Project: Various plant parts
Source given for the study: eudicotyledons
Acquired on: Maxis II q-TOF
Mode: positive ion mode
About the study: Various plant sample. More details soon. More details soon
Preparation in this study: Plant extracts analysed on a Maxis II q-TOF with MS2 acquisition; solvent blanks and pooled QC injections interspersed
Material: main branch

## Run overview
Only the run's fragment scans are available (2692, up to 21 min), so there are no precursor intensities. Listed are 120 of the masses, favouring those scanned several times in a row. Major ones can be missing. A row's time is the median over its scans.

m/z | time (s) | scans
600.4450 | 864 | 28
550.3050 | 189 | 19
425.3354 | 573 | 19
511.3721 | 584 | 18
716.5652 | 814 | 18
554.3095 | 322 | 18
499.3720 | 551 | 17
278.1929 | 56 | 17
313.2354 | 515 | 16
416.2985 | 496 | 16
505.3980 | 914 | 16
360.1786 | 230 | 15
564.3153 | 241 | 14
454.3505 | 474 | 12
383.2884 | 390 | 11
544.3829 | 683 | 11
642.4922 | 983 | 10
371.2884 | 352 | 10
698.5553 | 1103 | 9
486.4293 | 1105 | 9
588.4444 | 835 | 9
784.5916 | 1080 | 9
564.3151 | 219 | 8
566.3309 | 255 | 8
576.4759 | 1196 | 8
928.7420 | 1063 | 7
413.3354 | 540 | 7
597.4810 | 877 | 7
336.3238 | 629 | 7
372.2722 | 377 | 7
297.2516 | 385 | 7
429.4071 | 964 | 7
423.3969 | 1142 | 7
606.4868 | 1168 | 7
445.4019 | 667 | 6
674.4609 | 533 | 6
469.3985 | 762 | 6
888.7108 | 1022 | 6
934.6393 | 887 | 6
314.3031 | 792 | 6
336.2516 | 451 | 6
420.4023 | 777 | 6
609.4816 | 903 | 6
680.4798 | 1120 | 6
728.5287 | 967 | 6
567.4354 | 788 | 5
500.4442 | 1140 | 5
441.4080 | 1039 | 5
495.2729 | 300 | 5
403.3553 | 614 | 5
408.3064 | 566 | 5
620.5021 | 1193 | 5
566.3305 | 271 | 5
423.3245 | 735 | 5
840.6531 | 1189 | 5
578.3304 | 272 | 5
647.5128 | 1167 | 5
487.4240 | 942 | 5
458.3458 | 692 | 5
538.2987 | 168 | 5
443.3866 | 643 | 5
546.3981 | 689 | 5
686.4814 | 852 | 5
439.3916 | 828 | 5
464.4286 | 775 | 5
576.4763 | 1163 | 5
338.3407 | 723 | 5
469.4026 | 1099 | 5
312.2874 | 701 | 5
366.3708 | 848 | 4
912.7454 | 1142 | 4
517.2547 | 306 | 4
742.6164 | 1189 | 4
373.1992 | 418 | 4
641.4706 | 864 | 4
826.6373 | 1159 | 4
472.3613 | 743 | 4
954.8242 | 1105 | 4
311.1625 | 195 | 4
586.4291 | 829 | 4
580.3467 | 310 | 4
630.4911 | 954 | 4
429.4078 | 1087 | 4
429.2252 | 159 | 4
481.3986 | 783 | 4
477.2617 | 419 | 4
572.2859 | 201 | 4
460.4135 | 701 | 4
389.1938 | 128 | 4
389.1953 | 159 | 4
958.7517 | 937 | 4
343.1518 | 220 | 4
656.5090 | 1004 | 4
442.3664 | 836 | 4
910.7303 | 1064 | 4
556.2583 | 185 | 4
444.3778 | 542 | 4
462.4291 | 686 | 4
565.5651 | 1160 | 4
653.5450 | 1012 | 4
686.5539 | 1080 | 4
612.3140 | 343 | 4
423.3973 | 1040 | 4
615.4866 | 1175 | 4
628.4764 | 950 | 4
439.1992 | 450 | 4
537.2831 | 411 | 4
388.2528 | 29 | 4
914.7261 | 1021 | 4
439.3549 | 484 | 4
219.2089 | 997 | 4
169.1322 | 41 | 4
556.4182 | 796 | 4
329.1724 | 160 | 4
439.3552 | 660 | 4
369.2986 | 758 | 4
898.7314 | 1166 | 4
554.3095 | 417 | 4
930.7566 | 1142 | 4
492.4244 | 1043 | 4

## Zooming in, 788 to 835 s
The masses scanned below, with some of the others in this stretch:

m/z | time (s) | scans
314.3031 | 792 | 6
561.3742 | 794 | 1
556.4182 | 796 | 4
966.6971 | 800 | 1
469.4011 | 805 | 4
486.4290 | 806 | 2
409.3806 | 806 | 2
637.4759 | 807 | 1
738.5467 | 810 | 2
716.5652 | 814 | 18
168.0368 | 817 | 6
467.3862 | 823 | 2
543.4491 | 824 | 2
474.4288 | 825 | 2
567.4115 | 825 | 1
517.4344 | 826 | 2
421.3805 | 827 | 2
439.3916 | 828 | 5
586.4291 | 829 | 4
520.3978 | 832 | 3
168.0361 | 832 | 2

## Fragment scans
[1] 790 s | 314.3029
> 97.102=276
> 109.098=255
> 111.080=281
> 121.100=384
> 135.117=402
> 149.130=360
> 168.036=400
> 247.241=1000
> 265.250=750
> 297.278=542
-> Likely formula C19H36O2 ([M+NH4]+, ion C19H40NO2+). Class: Fatty Acyls.
Peak formulas, by exact mass: 297.278: C19H37O2+ (loss of NH3); 265.250: C18H33O+; 247.241: C18H31+; 149.130: C11H17+; 135.117: C10H15+; 121.100: C9H13+; 111.080: C7H11O+; 97.102: C7H13+

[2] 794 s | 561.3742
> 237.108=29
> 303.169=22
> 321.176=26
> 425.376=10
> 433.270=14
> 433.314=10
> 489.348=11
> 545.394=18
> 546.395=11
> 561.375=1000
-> Ion formula probably C31H54NaO7+. Another ion of the same compound would help confirm this.

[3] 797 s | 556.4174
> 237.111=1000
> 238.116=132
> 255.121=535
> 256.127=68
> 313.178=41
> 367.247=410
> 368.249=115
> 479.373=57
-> Likely formula C31H54O7 ([M+NH4]+, ion C31H58NO7+).
Peak formulas, by exact mass: 479.373: C29H51O5+ (loss of C2H7NO2); 367.247: C21H35O5+ (loss of C10H23NO2); 255.121: C13H19O5+; 237.111: C13H17O4+

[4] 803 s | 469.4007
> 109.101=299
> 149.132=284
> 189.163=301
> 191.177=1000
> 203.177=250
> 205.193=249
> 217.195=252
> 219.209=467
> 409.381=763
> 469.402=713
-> Ion formula C32H53O2+; adduct and structure open. Class: Prenol lipids.
Peak formulas, by exact mass: 469.402: C32H53O2+ precursor; 409.381: C30H49+ (loss of C2H4O2); 219.209: C16H27+; 217.195: C16H25+; 205.193: C15H25+; 191.177: C14H23+; 189.163: C14H21+; 149.132: C11H17+; 109.101: C8H13+

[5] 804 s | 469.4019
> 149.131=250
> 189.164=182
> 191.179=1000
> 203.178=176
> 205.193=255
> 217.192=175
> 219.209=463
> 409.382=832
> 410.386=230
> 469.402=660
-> Ion formula C32H53O2+; adduct and structure open. Class: Prenol lipids.
Peak formulas, by exact mass: 469.402: C32H53O2+ precursor; 409.382: C30H49+ (loss of C2H4O2); 219.209: C16H27+; 217.192: C16H25+; 205.193: C15H25+; 203.178: C15H23+; 191.179: C14H23+; 189.164: C14H21+; 149.131: C11H17+

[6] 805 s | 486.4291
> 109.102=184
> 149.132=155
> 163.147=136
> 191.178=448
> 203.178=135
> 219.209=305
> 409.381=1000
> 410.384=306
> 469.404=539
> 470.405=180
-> Likely formula C32H52O2 ([M+NH4]+, ion C32H56NO2+). Class: Prenol lipids.
Candidates for C32H52O2 [M+NH4]+, with the chance of each: lupeol acetate, C=C(C)C1CCC2(C)CCC3(C)C(CCC4C5(C)CCC(OC(C)=O)C(C)(C)C5CCC43C)C12, p=19%; taraxasterol acetate, C=C1CCC2(C)CCC3(C)C(CCC4C5(C)CCC(OC(C)=O)C(C)(C)C5CCC43C)C2C1C, p=12%; Germanicol acetate, CC(=O)OC1CCC2(C)C(CCC3(C)C2CCC2C4=CC(C)(C)CCC4(C)CCC23C)C1(C)C, p=9%; other, p=60%
Peak formulas, by exact mass: 469.404: C32H53O2+ (loss of NH3); 409.381: C30H49+ (loss of C2H7NO2); 219.209: C16H27+; 203.178: C15H23+; 191.178: C14H23+; 163.147: C12H19+; 149.132: C11H17+; 109.102: C8H13+

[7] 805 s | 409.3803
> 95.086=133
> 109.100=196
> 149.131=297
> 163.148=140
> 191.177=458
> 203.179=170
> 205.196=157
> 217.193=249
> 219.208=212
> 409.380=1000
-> Ion formula C30H49+; adduct and structure open.
Peak formulas, by exact mass: 409.380: C30H49+ precursor; 219.208: C16H27+ (loss of C14H22); 217.193: C16H25+ (loss of C14H24); 205.196: C15H25+; 203.179: C15H23+; 191.177: C14H23+; 163.148: C12H19+; 149.131: C11H17+; 109.100: C8H13+; 95.086: C7H11+

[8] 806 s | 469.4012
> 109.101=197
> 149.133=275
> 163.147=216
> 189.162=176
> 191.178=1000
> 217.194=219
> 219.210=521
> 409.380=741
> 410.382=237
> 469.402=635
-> Comes out with scan 6, and the two masses fit one molecule, C32H52O2, as [M+NH4]+ there and [M+H]+ here. The ion is then C32H53O2+.
Peak formulas, by exact mass: 469.402: C32H53O2+ precursor; 409.380: C30H49+ (loss of C2H4O2); 219.210: C16H27+; 217.194: C16H25+; 191.178: C14H23+; 189.162: C14H21+; 163.147: C12H19+; 149.133: C11H17+; 109.101: C8H13+

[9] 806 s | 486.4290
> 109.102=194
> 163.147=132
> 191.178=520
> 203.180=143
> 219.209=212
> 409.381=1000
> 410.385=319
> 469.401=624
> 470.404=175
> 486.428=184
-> Likely formula C32H52O2 ([M+NH4]+, ion C32H56NO2+). Class: Prenol lipids.
Candidates for C32H52O2 [M+NH4]+, with the chance of each: lupeol acetate, C=C(C)C1CCC2(C)CCC3(C)C(CCC4C5(C)CCC(OC(C)=O)C(C)(C)C5CCC43C)C12, p=19%; taraxasterol acetate, C=C1CCC2(C)CCC3(C)C(CCC4C5(C)CCC(OC(C)=O)C(C)(C)C5CCC43C)C2C1C, p=12%; Germanicol acetate, CC(=O)OC1CCC2(C)C(CCC3(C)C2CCC2C4=CC(C)(C)CCC4(C)CCC23C)C1(C)C, p=9%; other, p=60%
Peak formulas, by exact mass: 486.428: C32H56NO2+ precursor; 469.401: C32H53O2+ (loss of NH3); 409.381: C30H49+ (loss of C2H7NO2); 219.209: C16H27+; 203.180: C15H23+; 191.178: C14H23+; 163.147: C12H19+; 109.102: C8H13+

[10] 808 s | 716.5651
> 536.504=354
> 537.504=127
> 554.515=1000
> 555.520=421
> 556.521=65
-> Ion formula C40H78NO9+; adduct and structure open.
Peak formulas, by exact mass: 554.515: C34H68NO4+ (loss of C6H10O5); 536.504: C34H66NO3+ (loss of C6H12O6)

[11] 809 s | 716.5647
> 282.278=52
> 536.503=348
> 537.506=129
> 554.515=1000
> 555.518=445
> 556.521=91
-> [M+H-H2O]+ of HexCer 34:0;O4, C40H79NO10.
Peak formulas, by exact mass: 554.515: C34H68NO4+ (loss of C6H10O5); 536.503: C34H66NO3+ (loss of C6H12O6); 282.278: C18H36NO+

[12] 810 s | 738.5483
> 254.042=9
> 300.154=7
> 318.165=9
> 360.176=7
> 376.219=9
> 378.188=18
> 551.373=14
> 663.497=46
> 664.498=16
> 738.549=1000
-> Ion formula C40H77NNaO9+; adduct and structure open. Another ion of the same compound would help confirm this.

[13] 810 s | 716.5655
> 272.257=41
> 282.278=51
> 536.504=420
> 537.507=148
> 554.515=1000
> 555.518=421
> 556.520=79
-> Ion formula C40H78NO9+; adduct and structure open.
Peak formulas, by exact mass: 554.515: C34H68NO4+ (loss of C6H10O5); 536.504: C34H66NO3+ (loss of C6H12O6); 282.278: C18H36NO+; 272.257: C16H34NO2+

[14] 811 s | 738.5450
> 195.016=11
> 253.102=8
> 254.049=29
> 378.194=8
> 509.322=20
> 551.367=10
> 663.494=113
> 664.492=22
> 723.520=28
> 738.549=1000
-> Ion formula C40H77NNaO9+; adduct and structure open. Another ion of the same compound would help confirm this.

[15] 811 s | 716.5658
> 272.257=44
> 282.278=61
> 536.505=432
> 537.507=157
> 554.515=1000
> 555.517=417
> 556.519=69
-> Ion formula C40H78NO9+; adduct and structure open.
Peak formulas, by exact mass: 554.515: C34H68NO4+ (loss of C6H10O5); 536.505: C34H66NO3+ (loss of C6H12O6); 282.278: C18H36NO+; 272.257: C16H34NO2+

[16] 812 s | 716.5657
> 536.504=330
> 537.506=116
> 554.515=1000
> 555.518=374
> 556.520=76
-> [M+H-H2O]+ of HexCer 34:0;O4, C40H79NO10.
Peak formulas, by exact mass: 554.515: C34H68NO4+ (loss of C6H10O5); 536.504: C34H66NO3+ (loss of C6H12O6)

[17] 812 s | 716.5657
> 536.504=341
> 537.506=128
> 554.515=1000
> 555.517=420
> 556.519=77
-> Ion formula C40H78NO9+; adduct and structure open.
Peak formulas, by exact mass: 554.515: C34H68NO4+ (loss of C6H10O5); 536.504: C34H66NO3+ (loss of C6H12O6)

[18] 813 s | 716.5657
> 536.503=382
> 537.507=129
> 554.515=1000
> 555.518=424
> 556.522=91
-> [M+H-H2O]+ of HexCer 34:0;O4, C40H79NO10.
Peak formulas, by exact mass: 554.515: C34H68NO4+ (loss of C6H10O5); 536.503: C34H66NO3+ (loss of C6H12O6)

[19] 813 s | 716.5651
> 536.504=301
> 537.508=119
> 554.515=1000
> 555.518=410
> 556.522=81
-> [M+H-H2O]+ of HexCer 34:0;O4, C40H79NO10.
Peak formulas, by exact mass: 554.515: C34H68NO4+ (loss of C6H10O5); 536.504: C34H66NO3+ (loss of C6H12O6)

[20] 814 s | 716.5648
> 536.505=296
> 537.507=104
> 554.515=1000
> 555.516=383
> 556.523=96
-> [M+H-H2O]+ of HexCer 34:0;O4, C40H79NO10.
Peak formulas, by exact mass: 554.515: C34H68NO4+ (loss of C6H10O5); 536.505: C34H66NO3+ (loss of C6H12O6)

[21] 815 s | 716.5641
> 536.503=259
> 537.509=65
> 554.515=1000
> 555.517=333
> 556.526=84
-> [M+H-H2O]+ of HexCer 34:0;O4, C40H79NO10.
Peak formulas, by exact mass: 556.526: C34H70NO4+ (loss of C6H8O5); 554.515: C34H68NO4+ (loss of C6H10O5); 536.503: C34H66NO3+ (loss of C6H12O6)

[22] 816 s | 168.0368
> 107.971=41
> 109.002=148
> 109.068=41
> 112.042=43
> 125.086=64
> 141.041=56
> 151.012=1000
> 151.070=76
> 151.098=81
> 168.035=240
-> Formula candidates: C4H7N3NaO3+ 0.12.

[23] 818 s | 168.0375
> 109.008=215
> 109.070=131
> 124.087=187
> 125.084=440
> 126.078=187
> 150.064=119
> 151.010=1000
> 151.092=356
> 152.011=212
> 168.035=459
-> Neutral losses: NH3 to 151.010.

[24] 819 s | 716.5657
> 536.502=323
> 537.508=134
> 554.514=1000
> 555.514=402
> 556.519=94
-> [M+H-H2O]+ of HexCer 34:0;O4, C40H79NO10.
Peak formulas, by exact mass: 555.514: C38H67O2+; 554.514: C34H68NO4+ (loss of C6H10O5); 536.502: C34H66NO3+ (loss of C6H12O6)

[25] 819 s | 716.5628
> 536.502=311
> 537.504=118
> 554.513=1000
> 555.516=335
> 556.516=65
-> [M+H-H2O]+ of HexCer 34:0;O4, C40H79NO10.
Peak formulas, by exact mass: 554.513: C34H68NO4+ (loss of C6H10O5); 536.502: C34H66NO3+ (loss of C6H12O6)

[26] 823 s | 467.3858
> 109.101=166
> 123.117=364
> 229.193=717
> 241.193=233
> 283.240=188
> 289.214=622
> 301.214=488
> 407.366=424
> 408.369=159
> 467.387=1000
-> Ion formula C32H51O2+; adduct and structure open.
Peak formulas, by exact mass: 467.387: C32H51O2+ precursor; 407.366: C30H47+ (loss of C2H4O2); 301.214: C20H29O2+ (loss of C12H22); 289.214: C19H29O2+ (loss of C13H22); 283.240: C21H31+ (loss of C11H20O2); 241.193: C18H25+; 229.193: C17H25+; 123.117: C9H15+; 109.101: C8H13+

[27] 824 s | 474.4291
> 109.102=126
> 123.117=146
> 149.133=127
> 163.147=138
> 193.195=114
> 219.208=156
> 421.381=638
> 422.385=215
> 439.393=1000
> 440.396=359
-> Neutral losses: H2O + NH3 to 439.393. Formula candidates: C31H56NO2+ 0.75. Top candidate: [M+H]+ of C31H55NO2. If C31H56NO2+: fragments: 439.393 C31H51O+, 421.381 C31H49+, 219.208 C16H27+, 193.195 C14H25+, 163.147 C12H19+, 149.133 C11H17+, 123.117 C9H15+, 109.102 C8H13+. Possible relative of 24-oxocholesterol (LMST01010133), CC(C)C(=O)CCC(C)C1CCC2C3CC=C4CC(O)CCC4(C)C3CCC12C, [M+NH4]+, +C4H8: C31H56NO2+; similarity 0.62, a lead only.

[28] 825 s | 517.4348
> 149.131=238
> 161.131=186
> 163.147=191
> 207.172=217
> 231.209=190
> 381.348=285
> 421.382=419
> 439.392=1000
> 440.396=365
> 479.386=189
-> Formula candidates: C32H57N2O3+ 0.39.

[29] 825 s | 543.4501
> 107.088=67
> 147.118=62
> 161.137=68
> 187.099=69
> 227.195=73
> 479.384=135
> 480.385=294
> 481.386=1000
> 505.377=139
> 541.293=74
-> Ion formula probably C34H59N2O3+. Another ion of the same compound would help confirm this.
Peak formulas, by exact mass: 480.385: C32H50NO2+; 479.384: C33H51O2+; 147.118: C11H15+

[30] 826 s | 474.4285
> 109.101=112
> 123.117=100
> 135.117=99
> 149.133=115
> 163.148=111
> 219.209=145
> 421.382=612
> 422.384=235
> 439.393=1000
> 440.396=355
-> Neutral losses: H2O + NH3 to 439.393. Formula candidates: C31H56NO2+ 0.65. Top candidate: [M+H]+ of C31H55NO2. If C31H56NO2+: fragment formulas: 439.393 C31H51O+, 421.382 C31H49+, 219.209 C16H27+, 163.148 C12H19+, 149.133 C11H17+, 135.117 C10H15+, 123.117 C9H15+, 109.101 C8H13+. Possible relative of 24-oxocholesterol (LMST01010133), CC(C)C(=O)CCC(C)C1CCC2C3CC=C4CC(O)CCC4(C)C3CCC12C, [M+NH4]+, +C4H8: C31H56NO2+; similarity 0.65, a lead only.

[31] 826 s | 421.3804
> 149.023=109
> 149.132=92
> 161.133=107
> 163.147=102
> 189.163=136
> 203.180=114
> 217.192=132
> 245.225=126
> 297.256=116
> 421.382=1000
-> Ion formula probably C31H49+.
Peak formulas, by exact mass: 421.382: C31H49+ precursor; 297.256: C22H33+ (loss of C9H16); 245.225: C18H29+ (loss of C13H20); 217.192: C16H25+; 203.180: C15H23+; 189.163: C14H21+; 163.147: C12H19+; 161.133: C12H17+; 149.132: C11H17+

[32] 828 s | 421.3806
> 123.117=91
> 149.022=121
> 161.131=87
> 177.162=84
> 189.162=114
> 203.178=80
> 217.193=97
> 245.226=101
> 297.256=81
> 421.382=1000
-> Ion formula C31H49+; adduct and structure open.
Peak formulas, by exact mass: 421.382: C31H49+ precursor; 297.256: C22H33+ (loss of C9H16); 245.226: C18H29+ (loss of C13H20); 217.193: C16H25+; 203.178: C15H23+; 189.162: C14H21+; 177.162: C13H21+; 161.131: C12H17+; 123.117: C9H15+

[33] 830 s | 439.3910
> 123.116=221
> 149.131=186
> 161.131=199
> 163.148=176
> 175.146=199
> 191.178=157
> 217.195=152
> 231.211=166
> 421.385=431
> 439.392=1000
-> Ion formula C31H51O+; adduct and structure open. Class: Prenol lipids.
Peak formulas, by exact mass: 439.392: C31H51O+ precursor; 421.385: C31H49+ (loss of H2O); 231.211: C17H27+; 217.195: C16H25+; 191.178: C14H23+; 175.146: C13H19+; 163.148: C12H19+; 161.131: C12H17+; 149.131: C11H17+; 123.116: C9H15+

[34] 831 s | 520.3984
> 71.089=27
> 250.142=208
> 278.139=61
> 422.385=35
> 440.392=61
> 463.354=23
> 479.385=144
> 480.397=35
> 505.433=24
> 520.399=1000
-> Ion formula C31H54NO5+; adduct and structure open. A better scan would help confirm this.
Peak formulas, by exact mass: 520.399: C31H54NO5+ precursor; 440.392: C30H50NO+ (loss of CH4O4); 278.139: C15H20NO4+; 250.142: C14H20NO3+

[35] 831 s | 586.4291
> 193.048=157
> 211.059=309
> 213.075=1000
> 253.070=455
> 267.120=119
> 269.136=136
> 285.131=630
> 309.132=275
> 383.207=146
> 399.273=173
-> Ion formula probably C32H60NO8+.
Peak formulas, by exact mass: 399.273: C22H39O6+ (loss of C10H21NO2); 309.132: C16H21O6+; 285.131: C14H21O6+; 269.136: C14H21O5+; 267.120: C14H19O5+; 253.070: C12H13O6+; 213.075: C10H13O5+; 211.059: C10H11O5+; 193.048: C10H9O4+

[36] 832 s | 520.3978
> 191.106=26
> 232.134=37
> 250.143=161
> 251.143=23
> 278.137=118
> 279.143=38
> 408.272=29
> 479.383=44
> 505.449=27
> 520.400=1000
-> Ion formula probably C31H54NO5+. A better scan would help confirm this.
Peak formulas, by exact mass: 520.400: C31H54NO5+ precursor; 408.272: C23H38NO5+ (loss of C8H16); 278.137: C15H20NO4+; 251.143: C18H19O+; 250.143: C14H20NO3+; 232.134: C14H18NO2+; 191.106: C12H15O2+

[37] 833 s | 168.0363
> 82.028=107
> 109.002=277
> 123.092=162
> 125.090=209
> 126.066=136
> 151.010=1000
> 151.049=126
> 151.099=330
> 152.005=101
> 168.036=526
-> Neutral losses: NH3 to 151.010.

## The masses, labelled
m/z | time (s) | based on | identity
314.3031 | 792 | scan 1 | probably C19H36O2 [M+NH4]+
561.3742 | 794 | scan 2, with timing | probably [M+Na]+ of the molecule that gives 556.4182 (C31H54O7)
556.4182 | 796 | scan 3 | probably C31H54O7 [M+NH4]+
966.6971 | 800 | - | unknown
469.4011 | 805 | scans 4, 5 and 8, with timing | probably [M+H]+ of the molecule that gives 486.4290 (C32H52O2)
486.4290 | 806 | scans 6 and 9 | probably C32H52O2 [M+NH4]+
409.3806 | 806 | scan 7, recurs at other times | C30H49+ (perhaps background, or a peak's tail)
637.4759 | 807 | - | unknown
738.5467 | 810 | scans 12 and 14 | probably C40H77NNaO9+
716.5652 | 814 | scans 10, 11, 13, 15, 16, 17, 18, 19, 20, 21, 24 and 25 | HexCer 34:0;O4, C40H79NO10 [M+H-H2O]+
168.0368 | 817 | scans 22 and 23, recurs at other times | unknown (perhaps background, or a peak's tail)
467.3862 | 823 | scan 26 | C32H51O2+
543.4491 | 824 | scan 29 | tentatively C34H59N2O3+
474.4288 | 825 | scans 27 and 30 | unknown
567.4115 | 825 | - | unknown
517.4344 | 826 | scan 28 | unknown
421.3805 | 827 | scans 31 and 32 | tentatively C31H49+
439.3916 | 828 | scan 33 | C31H51O+
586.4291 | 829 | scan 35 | tentatively C32H60NO8+
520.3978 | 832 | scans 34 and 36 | probably C31H54NO5+
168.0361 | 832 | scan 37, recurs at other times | unknown (perhaps background, or a peak's tail)

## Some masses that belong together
- At 796 s, 2 masses probably come from one molecule, C31H54O7: 556.4182 [M+NH4]+ and 561.3742 [M+Na]+.
- At 806 s, 2 masses probably come from one molecule, C32H52O2: 486.4290 [M+NH4]+ and 469.4011 [M+H]+.